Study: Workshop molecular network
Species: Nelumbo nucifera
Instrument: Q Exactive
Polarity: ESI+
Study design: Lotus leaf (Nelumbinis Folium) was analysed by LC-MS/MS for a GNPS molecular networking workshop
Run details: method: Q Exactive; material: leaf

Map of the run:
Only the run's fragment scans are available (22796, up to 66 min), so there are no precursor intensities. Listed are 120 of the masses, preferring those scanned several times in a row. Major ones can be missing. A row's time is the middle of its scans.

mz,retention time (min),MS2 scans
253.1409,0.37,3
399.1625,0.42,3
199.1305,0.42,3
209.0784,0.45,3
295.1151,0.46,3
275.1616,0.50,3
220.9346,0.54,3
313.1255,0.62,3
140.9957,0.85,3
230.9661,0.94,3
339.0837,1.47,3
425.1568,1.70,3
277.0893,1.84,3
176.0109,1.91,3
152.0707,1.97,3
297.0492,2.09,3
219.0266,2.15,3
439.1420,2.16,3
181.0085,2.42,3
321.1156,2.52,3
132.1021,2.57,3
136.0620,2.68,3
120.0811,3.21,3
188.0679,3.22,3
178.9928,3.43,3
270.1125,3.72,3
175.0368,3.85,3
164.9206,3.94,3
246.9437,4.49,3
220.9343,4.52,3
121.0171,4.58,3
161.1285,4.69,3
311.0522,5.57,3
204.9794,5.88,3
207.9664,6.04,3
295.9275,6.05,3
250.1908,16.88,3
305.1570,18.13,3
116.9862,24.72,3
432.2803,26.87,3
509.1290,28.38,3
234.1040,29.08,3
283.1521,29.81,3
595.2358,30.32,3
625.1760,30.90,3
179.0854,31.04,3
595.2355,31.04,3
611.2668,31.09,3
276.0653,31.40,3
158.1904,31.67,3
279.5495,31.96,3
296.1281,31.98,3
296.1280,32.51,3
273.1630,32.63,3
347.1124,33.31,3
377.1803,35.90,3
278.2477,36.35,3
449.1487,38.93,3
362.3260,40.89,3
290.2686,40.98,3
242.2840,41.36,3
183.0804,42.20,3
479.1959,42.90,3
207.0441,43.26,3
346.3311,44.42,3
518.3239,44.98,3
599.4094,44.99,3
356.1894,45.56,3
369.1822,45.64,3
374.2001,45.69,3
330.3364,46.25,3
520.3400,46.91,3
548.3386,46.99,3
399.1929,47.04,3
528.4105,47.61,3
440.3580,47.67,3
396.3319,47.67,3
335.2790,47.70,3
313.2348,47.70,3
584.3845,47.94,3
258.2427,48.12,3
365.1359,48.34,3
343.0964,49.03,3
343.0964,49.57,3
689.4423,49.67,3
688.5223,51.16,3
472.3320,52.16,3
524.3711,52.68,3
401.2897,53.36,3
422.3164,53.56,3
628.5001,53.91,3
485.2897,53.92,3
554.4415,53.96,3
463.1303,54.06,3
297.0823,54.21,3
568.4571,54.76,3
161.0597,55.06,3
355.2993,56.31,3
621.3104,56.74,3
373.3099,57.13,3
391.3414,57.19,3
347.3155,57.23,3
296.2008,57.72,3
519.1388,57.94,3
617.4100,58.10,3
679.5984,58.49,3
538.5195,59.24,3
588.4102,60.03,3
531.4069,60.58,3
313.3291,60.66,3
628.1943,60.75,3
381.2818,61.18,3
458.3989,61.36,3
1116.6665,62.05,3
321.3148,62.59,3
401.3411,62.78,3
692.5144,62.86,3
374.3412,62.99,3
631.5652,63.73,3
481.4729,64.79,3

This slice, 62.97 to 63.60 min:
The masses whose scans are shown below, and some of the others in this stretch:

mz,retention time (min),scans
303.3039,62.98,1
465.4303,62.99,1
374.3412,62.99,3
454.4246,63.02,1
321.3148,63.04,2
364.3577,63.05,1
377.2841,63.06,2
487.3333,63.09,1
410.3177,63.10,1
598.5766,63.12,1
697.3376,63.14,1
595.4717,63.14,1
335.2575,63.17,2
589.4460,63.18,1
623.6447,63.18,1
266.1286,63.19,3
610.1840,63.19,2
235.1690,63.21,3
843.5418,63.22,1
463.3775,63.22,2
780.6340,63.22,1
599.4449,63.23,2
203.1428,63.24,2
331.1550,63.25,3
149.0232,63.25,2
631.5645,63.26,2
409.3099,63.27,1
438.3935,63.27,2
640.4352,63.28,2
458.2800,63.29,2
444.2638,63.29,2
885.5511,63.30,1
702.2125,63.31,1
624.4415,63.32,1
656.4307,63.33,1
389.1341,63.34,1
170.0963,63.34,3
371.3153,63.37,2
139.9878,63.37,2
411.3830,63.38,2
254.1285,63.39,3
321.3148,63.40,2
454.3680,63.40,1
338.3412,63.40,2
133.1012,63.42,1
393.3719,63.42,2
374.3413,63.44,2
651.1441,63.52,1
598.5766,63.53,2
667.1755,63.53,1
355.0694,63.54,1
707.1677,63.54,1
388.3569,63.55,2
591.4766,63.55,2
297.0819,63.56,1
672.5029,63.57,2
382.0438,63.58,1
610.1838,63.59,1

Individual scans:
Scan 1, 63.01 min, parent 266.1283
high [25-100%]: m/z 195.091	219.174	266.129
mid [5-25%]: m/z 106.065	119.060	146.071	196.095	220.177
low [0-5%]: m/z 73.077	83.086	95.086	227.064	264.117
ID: Ion formula probably C16H16N3O+. Estimated probability 0.59.
Fragment ions: 266.129 = C16H16N3O+ precursor | 195.091 = C13H11N2+ (C3H5NO lost) | 146.071 = C8H8N3+ (C8H8O lost) | 119.060 = C7H7N2+ (C9H9NO lost) | 106.065 = C7H8N+ (C9H8N2O lost) | 73.077 = C3H9N2+ (C13H7NO lost)
Structure candidates for C16H15N3O [M+H]+, most likely first: 2-anilino-1-phenyl-4,5-dihydropyrimidin-6-one, O=C1CCN=C(Nc2ccccc2)N1c1ccccc1 (37%) | other (63%)

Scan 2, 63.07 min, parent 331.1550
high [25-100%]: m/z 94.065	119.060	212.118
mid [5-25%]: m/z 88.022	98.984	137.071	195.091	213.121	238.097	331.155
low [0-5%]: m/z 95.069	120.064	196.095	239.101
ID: Ion formula probably C20H19N4O+. Estimated probability 0.69. Likely class: Benzene and substituted derivatives.
Fragment ions: 331.155 = C20H19N4O+ precursor | 238.097 = C14H12N3O+ (C6H7N lost) | 212.118 = C13H14N3+ (C7H5NO lost) | 195.091 = C13H11N2+ (C7H8N2O lost) | 137.071 = C7H9N2O+ (C13H10N2 lost) | 119.060 = C7H7N2+ | 94.065 = C6H8N+
Structure candidates for C20H18N4O [M+H]+, most likely first: 1-(N,N'-diphenylcarbamimidoyl)-3-phenylurea, O=C(NC(=Nc1ccccc1)Nc1ccccc1)Nc1ccccc1 (34%) | other (66%)

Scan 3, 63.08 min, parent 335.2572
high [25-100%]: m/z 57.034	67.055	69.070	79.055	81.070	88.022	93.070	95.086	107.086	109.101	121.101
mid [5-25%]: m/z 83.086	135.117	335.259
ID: A weak lead: MG 18:3, C21H36O4, [M+H-H2O]+. Estimated probability 0.67.
Fragment ions: 335.259 = C21H35O3+ precursor | 135.117 = C10H15+ | 121.101 = C9H13+ | 109.101 = C8H13+ | 107.086 = C8H11+ | 95.086 = C7H11+ | 93.070 = C7H9+ | 83.086 = C6H11+ | 81.070 = C6H9+ | 79.055 = C6H7+ | 69.070 = C5H9+ | 67.055 = C5H7+ | 57.034 = C3H5O+

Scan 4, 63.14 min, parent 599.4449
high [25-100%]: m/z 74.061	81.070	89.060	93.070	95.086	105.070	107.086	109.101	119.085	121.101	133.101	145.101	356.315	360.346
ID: Low-mass fragments fit 145.101 C11H13+, 133.101 C10H13+, 121.101 C9H13+, 119.085 C9H11+, 109.101 C8H13+, 107.086 C8H11+, 105.070 C8H9+, 95.086 C7H11+, 93.070 C7H9+, 89.060 C4H9O2+, 81.070 C6H9+, 74.061 C3H8NO+.

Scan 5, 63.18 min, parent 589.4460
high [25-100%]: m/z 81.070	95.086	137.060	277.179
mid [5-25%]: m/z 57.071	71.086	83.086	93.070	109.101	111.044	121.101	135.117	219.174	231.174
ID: Tentative formulas, best first: C36H61O6+, score 0.89. Under C36H61O6+: fragment formulas: 277.179 C17H25O3+, 231.174 C16H23O+, 219.174 C15H23O+, 137.060 C8H9O2+, 135.117 C10H15+, 121.101 C9H13+, 111.044 C6H7O2+, 109.101 C8H13+, 95.086 C7H11+, 93.070 C7H9+, 83.086 C6H11+, 81.070 C6H9+, 71.086 C5H11+, 57.071 C4H9+.

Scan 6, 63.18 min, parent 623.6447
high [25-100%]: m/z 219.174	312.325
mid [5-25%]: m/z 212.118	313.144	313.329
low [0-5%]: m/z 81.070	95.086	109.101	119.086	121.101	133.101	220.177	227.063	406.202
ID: Ion formula probably C40H83N2O2+.

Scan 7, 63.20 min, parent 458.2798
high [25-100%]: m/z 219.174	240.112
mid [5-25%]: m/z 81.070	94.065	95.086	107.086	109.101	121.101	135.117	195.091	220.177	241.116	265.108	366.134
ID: Low-mass fragments fit 135.117 C10H15+, 121.101 C9H13+, 109.101 C8H13+, 107.086 C8H11+, 95.086 C7H11+, 94.065 C6H8N+, 81.070 C6H9+.

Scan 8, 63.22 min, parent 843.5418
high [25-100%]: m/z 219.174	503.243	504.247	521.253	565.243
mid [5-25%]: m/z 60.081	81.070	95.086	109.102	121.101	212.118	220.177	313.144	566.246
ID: Low-mass fragments fit 121.101 C9H13+, 109.102 C8H13+, 95.086 C7H11+, 81.070 C6H9+.

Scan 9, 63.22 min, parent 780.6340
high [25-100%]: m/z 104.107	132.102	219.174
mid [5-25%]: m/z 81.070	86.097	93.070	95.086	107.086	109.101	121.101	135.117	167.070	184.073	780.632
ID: Ion formula probably C46H86NO8+.
Fragment ions: 780.632 = C46H86NO8+ precursor | 219.174 = C15H23O+ | 167.070 = C9H11O3+ | 135.117 = C10H15+ | 132.102 = C6H14NO2+ | 121.101 = C9H13+ | 109.101 = C8H13+ | 107.086 = C8H11+ | 104.107 = C5H14NO+ | 95.086 = C7H11+ | 93.070 = C7H9+ | 86.097 = C5H12N+ | 81.070 = C6H9+

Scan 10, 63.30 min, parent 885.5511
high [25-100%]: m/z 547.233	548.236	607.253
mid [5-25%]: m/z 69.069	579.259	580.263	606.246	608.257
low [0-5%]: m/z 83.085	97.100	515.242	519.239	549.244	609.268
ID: Ion formula probably C55H73N4O6+.

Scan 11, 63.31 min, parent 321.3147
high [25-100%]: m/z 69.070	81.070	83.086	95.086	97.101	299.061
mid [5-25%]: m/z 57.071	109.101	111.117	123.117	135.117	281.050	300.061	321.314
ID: Low-mass fragments fit 135.117 C10H15+, 123.117 C9H15+, 111.117 C8H15+, 109.101 C8H13+, 97.101 C7H13+, 95.086 C7H11+, 83.086 C6H11+, 81.070 C6H9+, 69.070 C5H9+.

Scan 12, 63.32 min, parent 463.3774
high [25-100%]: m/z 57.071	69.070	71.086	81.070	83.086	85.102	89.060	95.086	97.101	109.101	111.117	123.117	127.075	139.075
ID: Likely formula C29H50O4 ([M+H]+, ion C29H51O4+). Estimated probability 0.79.
Fragment ions: 139.075 = C8H11O2+ | 127.075 = C7H11O2+ | 123.117 = C9H15+ | 111.117 = C8H15+ | 109.101 = C8H13+ | 97.101 = C7H13+ | 95.086 = C7H11+ | 85.102 = C6H13+ | 83.086 = C6H11+ | 81.070 = C6H9+ | 71.086 = C5H11+ | 69.070 = C5H9+ | 57.071 = C4H9+
Structure candidates for C29H50O4 [M+H]+, most likely first: CC1=C(CCC(C)(O)CCCC(C)CCCC(C)CCCC(C)C)C(=O)C2(C)OC2(C)C1=O (8%) | CC1=C2CCC(C)(CCCC(C)CCCC(C)CCCC(C)C)OC23OC3(C)C(C)(O)C1=O (6%) | CC1=C(C)C(=O)C2(CCC(C)(O)CCCC(C)CCCC(C)CCCC(C)C)OC2(C)C1=O (5%) | Alpha-Tocospiro A, CC(=O)C1(O)C(C)=C(C)C(=O)C12CCC(C)(CCCC(C)CCCC(C)CCCC(C)C)O2 (4%) | other (77%)

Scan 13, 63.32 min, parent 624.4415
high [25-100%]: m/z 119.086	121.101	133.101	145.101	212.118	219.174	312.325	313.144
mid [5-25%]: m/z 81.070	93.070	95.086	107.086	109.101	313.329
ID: Low-mass fragments fit 145.101 C11H13+, 133.101 C10H13+, 121.101 C9H13+, 119.086 C9H11+, 109.101 C8H13+, 107.086 C8H11+, 95.086 C7H11+, 93.070 C7H9+, 81.070 C6H9+.

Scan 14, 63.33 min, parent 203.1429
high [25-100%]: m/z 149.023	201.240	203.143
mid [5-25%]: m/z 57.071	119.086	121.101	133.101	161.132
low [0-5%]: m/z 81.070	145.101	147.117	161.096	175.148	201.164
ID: Ion formula probably C14H19O+.

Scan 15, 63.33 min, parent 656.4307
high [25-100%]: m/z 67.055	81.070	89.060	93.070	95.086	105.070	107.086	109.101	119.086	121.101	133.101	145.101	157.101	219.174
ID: Low-mass fragments fit 157.101 C12H13+, 145.101 C11H13+, 133.101 C10H13+, 121.101 C9H13+, 119.086 C9H11+, 109.101 C8H13+, 107.086 C8H11+, 105.070 C8H9+, 95.086 C7H11+, 93.070 C7H9+, 89.060 C4H9O2+, 81.070 C6H9+, 67.055 C5H7+.

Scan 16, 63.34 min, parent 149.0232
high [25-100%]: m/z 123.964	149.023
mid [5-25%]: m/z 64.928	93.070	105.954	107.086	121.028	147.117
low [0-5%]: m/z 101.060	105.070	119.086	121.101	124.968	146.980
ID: Ion formula probably C8H5O3+.

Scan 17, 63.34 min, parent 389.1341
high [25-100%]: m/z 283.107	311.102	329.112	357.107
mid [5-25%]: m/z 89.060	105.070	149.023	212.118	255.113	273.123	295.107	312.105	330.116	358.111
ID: Likely formula C19H20N2O7 ([M+H]+, ion C19H21N2O7+).

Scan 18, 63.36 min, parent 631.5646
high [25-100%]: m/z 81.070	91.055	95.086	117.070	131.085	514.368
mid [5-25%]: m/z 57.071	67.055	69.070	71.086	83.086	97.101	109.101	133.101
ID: Tentative formulas, best first: C41H75O4+, score 0.61. Top candidate: [M+H]+ of C41H74O4. Under C41H75O4+: fragment formulas: 133.101 C10H13+, 131.085 C10H11+, 117.070 C9H9+, 109.101 C8H13+, 97.101 C7H13+, 95.086 C7H11+, 91.055 C7H7+, 83.086 C6H11+, 81.070 C6H9+, 71.086 C5H11+, 69.070 C5H9+, 67.055 C5H7+, 57.071 C4H9+.

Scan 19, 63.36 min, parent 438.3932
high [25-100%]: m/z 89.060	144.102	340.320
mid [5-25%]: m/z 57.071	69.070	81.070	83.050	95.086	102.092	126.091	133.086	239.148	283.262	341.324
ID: Low-mass fragments fit 144.102 C7H14NO2+, 133.086 C6H13O3+, 126.091 C7H12NO+, 102.092 C5H12NO+, 95.086 C7H11+, 89.060 C4H9O2+, 83.050 C5H7O+, 81.070 C6H9+, 69.070 C5H9+.

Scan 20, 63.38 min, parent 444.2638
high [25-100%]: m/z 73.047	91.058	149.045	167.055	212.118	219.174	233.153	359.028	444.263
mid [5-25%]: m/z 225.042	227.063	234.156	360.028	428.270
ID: Low-mass fragments fit 149.045 C5H9O5+.

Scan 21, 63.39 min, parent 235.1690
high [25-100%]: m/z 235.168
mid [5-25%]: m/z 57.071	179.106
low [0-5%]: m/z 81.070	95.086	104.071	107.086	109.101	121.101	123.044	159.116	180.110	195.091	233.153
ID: Tentatively 3,5-Ditert-butyl-4-hydroxybenzaldehyde, CC(C)(C)c1cc(C=O)cc(C(C)(C)C)c1O or a related isomer (C15H22O2, [M+H]+). Estimated probability 0.56.
Fragment ions: 235.168 = C15H23O2+ precursor | 179.106 = C11H15O2+ (C4H8 lost) | 109.101 = C8H13+ (C7H10O2 lost) | 107.086 = C8H11+ (C7H12O2 lost) | 81.070 = C6H9+ (C9H14O2 lost) | 57.071 = C4H9+ (C11H14O2 lost)
Structure candidates for C15H22O2 [M+H]+, most likely first: 3,5-Ditert-butyl-4-hydroxybenzaldehyde, CC(C)(C)c1cc(C=O)cc(C(C)(C)C)c1O (42%) | 3,5-Di-tert-butylsalicylaldehyde, CC(C)(C)c1cc(C=O)c(O)c(C(C)(C)C)c1 (6%) | other (52%)

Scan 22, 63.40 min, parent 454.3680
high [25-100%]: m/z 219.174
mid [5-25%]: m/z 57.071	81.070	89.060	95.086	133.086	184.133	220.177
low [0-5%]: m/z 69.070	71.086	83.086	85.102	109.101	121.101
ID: Ion formula probably C30H48NO2+. Estimated probability 0.51.
Fragment ions: 219.174 = C15H23O+ | 184.133 = C10H18NO2+ | 121.101 = C9H13+ | 109.101 = C8H13+ | 95.086 = C7H11+ | 81.070 = C6H9+ | 71.086 = C5H11+ | 57.071 = C4H9+

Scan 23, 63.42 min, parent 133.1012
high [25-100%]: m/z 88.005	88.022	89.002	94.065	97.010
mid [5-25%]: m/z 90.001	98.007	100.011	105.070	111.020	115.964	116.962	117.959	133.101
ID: The ion is C10H13+. Possibly formed in the source. Some main peaks are unassigned, so the spectrum may be mixed.

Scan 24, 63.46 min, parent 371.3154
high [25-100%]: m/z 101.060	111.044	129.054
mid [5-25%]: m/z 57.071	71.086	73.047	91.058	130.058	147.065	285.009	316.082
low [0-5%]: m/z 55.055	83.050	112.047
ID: Tentatively Di(2-ethylhexyl) adipate, CCCCC(CC)COC(=O)CCCCC(=O)OCC(CC)CCCC (C22H42O4, [M+H]+). Estimated probability 0.67. Likely class: Fatty Acyls.
Fragment ions: 147.065 = C6H11O4+ | 129.054 = C6H9O3+ | 111.044 = C6H7O2+ | 101.060 = C5H9O2+ | 83.050 = C5H7O+ | 71.086 = C5H11+ | 57.071 = C4H9+ | 55.055 = C4H7+
Structure candidates for C22H42O4 [M+H]+, most likely first: Di(2-ethylhexyl) adipate, CCCCC(CC)COC(=O)CCCCC(=O)OCC(CC)CCCC (67%) | other (33%)

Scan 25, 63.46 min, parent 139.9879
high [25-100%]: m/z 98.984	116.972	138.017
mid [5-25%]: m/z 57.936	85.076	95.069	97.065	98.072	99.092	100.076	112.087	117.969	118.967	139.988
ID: Unassigned.

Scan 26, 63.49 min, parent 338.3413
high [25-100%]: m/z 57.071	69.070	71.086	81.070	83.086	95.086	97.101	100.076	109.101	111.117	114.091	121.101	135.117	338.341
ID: Lipid FA 22:1 amide (C22H43NO, [M+H]+), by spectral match. Class: fatty acid amide.
Fragment ions: 338.341 = C22H44NO+ precursor | 135.117 = C10H15+ | 121.101 = C9H13+ | 114.091 = C6H12NO+ | 111.117 = C8H15+ | 109.101 = C8H13+ | 100.076 = C5H10NO+ | 97.101 = C7H13+ | 95.086 = C7H11+ | 83.086 = C6H11+ | 81.070 = C6H9+ | 71.086 = C5H11+ | 69.070 = C5H9+ | 57.071 = C4H9+

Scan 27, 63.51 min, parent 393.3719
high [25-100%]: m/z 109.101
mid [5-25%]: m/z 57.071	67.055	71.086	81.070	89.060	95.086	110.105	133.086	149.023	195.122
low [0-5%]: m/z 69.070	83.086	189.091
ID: Ion formula probably C26H49O2+. Estimated probability 0.60.
Fragment ions: 109.101 = C8H13+ | 95.086 = C7H11+ | 83.086 = C6H11+ | 81.070 = C6H9+ | 71.086 = C5H11+ | 69.070 = C5H9+ | 67.055 = C5H7+ | 57.071 = C4H9+

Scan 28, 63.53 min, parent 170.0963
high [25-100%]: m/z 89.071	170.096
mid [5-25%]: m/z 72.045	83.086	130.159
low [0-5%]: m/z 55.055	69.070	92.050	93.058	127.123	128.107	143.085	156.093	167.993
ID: The ion is C12H12N+.

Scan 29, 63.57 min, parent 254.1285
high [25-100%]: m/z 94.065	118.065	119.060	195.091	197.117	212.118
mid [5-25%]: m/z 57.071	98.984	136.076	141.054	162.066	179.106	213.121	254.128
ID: Likely formula C15H15N3O ([M+H]+, ion C15H16N3O+). Estimated probability 0.93. Likely class: Benzene and substituted derivatives.
Fragment ions: 254.128 = C15H16N3O+ precursor | 212.118 = C13H14N3+ (C2H2O lost) | 195.091 = C13H11N2+ (C2H5NO lost) | 162.066 = C8H8N3O+ (C7H8 lost) | 136.076 = C8H10NO+ (C7H6N2 lost) | 119.060 = C7H7N2+ (C8H9NO lost) | 118.065 = C8H8N+ (C7H8N2O lost) | 94.065 = C6H8N+ (C9H8N2O lost) | 57.071 = C4H9+ (C11H7N3O lost)
Structure candidates for C15H15N3O [M+H]+, most likely first: N-(N,N'-diphenylcarbamimidoyl)acetamide, CC(=O)NC(=Nc1ccccc1)Nc1ccccc1 (14%) | CC(=O)N(C(N)=Nc1ccccc1)c1ccccc1 (in silico) (4%) | other (82%)

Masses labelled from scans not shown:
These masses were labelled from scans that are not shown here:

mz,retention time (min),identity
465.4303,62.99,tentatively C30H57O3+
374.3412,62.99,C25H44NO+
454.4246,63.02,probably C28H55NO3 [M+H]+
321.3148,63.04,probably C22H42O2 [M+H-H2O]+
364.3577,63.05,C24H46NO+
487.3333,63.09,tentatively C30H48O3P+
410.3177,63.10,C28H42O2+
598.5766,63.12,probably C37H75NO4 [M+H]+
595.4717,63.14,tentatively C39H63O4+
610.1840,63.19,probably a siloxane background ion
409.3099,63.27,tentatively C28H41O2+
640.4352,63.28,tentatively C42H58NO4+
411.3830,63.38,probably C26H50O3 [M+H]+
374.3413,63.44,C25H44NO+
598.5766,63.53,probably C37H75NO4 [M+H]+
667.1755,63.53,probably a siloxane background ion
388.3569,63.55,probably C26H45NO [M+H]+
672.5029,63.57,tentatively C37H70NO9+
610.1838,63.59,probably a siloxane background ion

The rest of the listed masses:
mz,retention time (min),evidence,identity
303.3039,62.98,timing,probably [M+H-2H2O]+ of the molecule that gives 321.3148 (C22H42O2)
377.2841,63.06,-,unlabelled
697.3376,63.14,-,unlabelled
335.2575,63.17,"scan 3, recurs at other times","tentatively MG 18:3, C21H36O4 [M+H-H2O]+ (perhaps background, or a peak's tail)"
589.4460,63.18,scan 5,unlabelled
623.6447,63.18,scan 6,tentatively C40H83N2O2+
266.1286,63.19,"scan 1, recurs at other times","tentatively C16H16N3O+ (perhaps background, or a peak's tail)"
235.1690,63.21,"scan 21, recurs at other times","tentatively 3,5-Ditert-butyl-4-hydroxybenzaldehyde or an isomer, C15H22O2 [M+H]+, usually a lab contaminant (perhaps background, or a peak's tail)"
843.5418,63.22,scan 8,unlabelled
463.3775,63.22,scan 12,probably C29H50O4 [M+H]+
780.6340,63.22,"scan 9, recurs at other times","tentatively C46H86NO8+ (perhaps background, or a peak's tail)"
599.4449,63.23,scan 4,unlabelled
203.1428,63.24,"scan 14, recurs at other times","tentatively C14H19O+ (perhaps background, or a peak's tail)"
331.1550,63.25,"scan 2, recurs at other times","tentatively C20H19N4O+ (perhaps background, or a peak's tail)"
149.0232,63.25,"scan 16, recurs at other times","tentatively C8H5O3+ (perhaps background, or a peak's tail)"
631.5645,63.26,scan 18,unlabelled
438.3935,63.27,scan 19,unlabelled
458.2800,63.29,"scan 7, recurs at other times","unlabelled (perhaps background, or a peak's tail)"
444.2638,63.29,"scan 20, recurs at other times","unlabelled (perhaps background, or a peak's tail)"
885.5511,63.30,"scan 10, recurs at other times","tentatively C55H73N4O6+ (perhaps background, or a peak's tail)"
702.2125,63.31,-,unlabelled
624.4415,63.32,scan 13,unlabelled
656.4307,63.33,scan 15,unlabelled
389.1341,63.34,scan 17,probably C19H20N2O7 [M+H]+
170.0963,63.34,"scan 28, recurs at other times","probably C12H12N+ (perhaps background, or a peak's tail)"
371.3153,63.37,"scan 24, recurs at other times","tentatively Di(2-ethylhexyl) adipate, C22H42O4 [M+H]+, usually a lab contaminant (perhaps background, or a peak's tail)"
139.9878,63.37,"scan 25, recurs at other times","unlabelled (perhaps background, or a peak's tail)"
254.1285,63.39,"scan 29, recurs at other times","probably C15H15N3O [M+H]+ (perhaps background, or a peak's tail)"
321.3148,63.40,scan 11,unlabelled
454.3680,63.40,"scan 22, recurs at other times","tentatively C30H48NO2+ (perhaps background, or a peak's tail)"
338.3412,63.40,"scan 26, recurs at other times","putatively FA 22:1 amide, C22H43NO [M+H]+, usually a lab contaminant (perhaps background, or a peak's tail)"
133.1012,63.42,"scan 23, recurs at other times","probably C10H13+ (the spectrum may be mixed) (perhaps background, or a peak's tail)"
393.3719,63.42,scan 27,tentatively C26H49O2+
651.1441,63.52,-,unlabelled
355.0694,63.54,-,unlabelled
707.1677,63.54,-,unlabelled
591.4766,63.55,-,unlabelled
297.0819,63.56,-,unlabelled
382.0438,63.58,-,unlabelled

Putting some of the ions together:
- At 63.04 min, 2 masses probably come from one molecule, C22H42O2: 321.3148 [M+H-H2O]+ and 303.3039 [M+H-2H2O]+.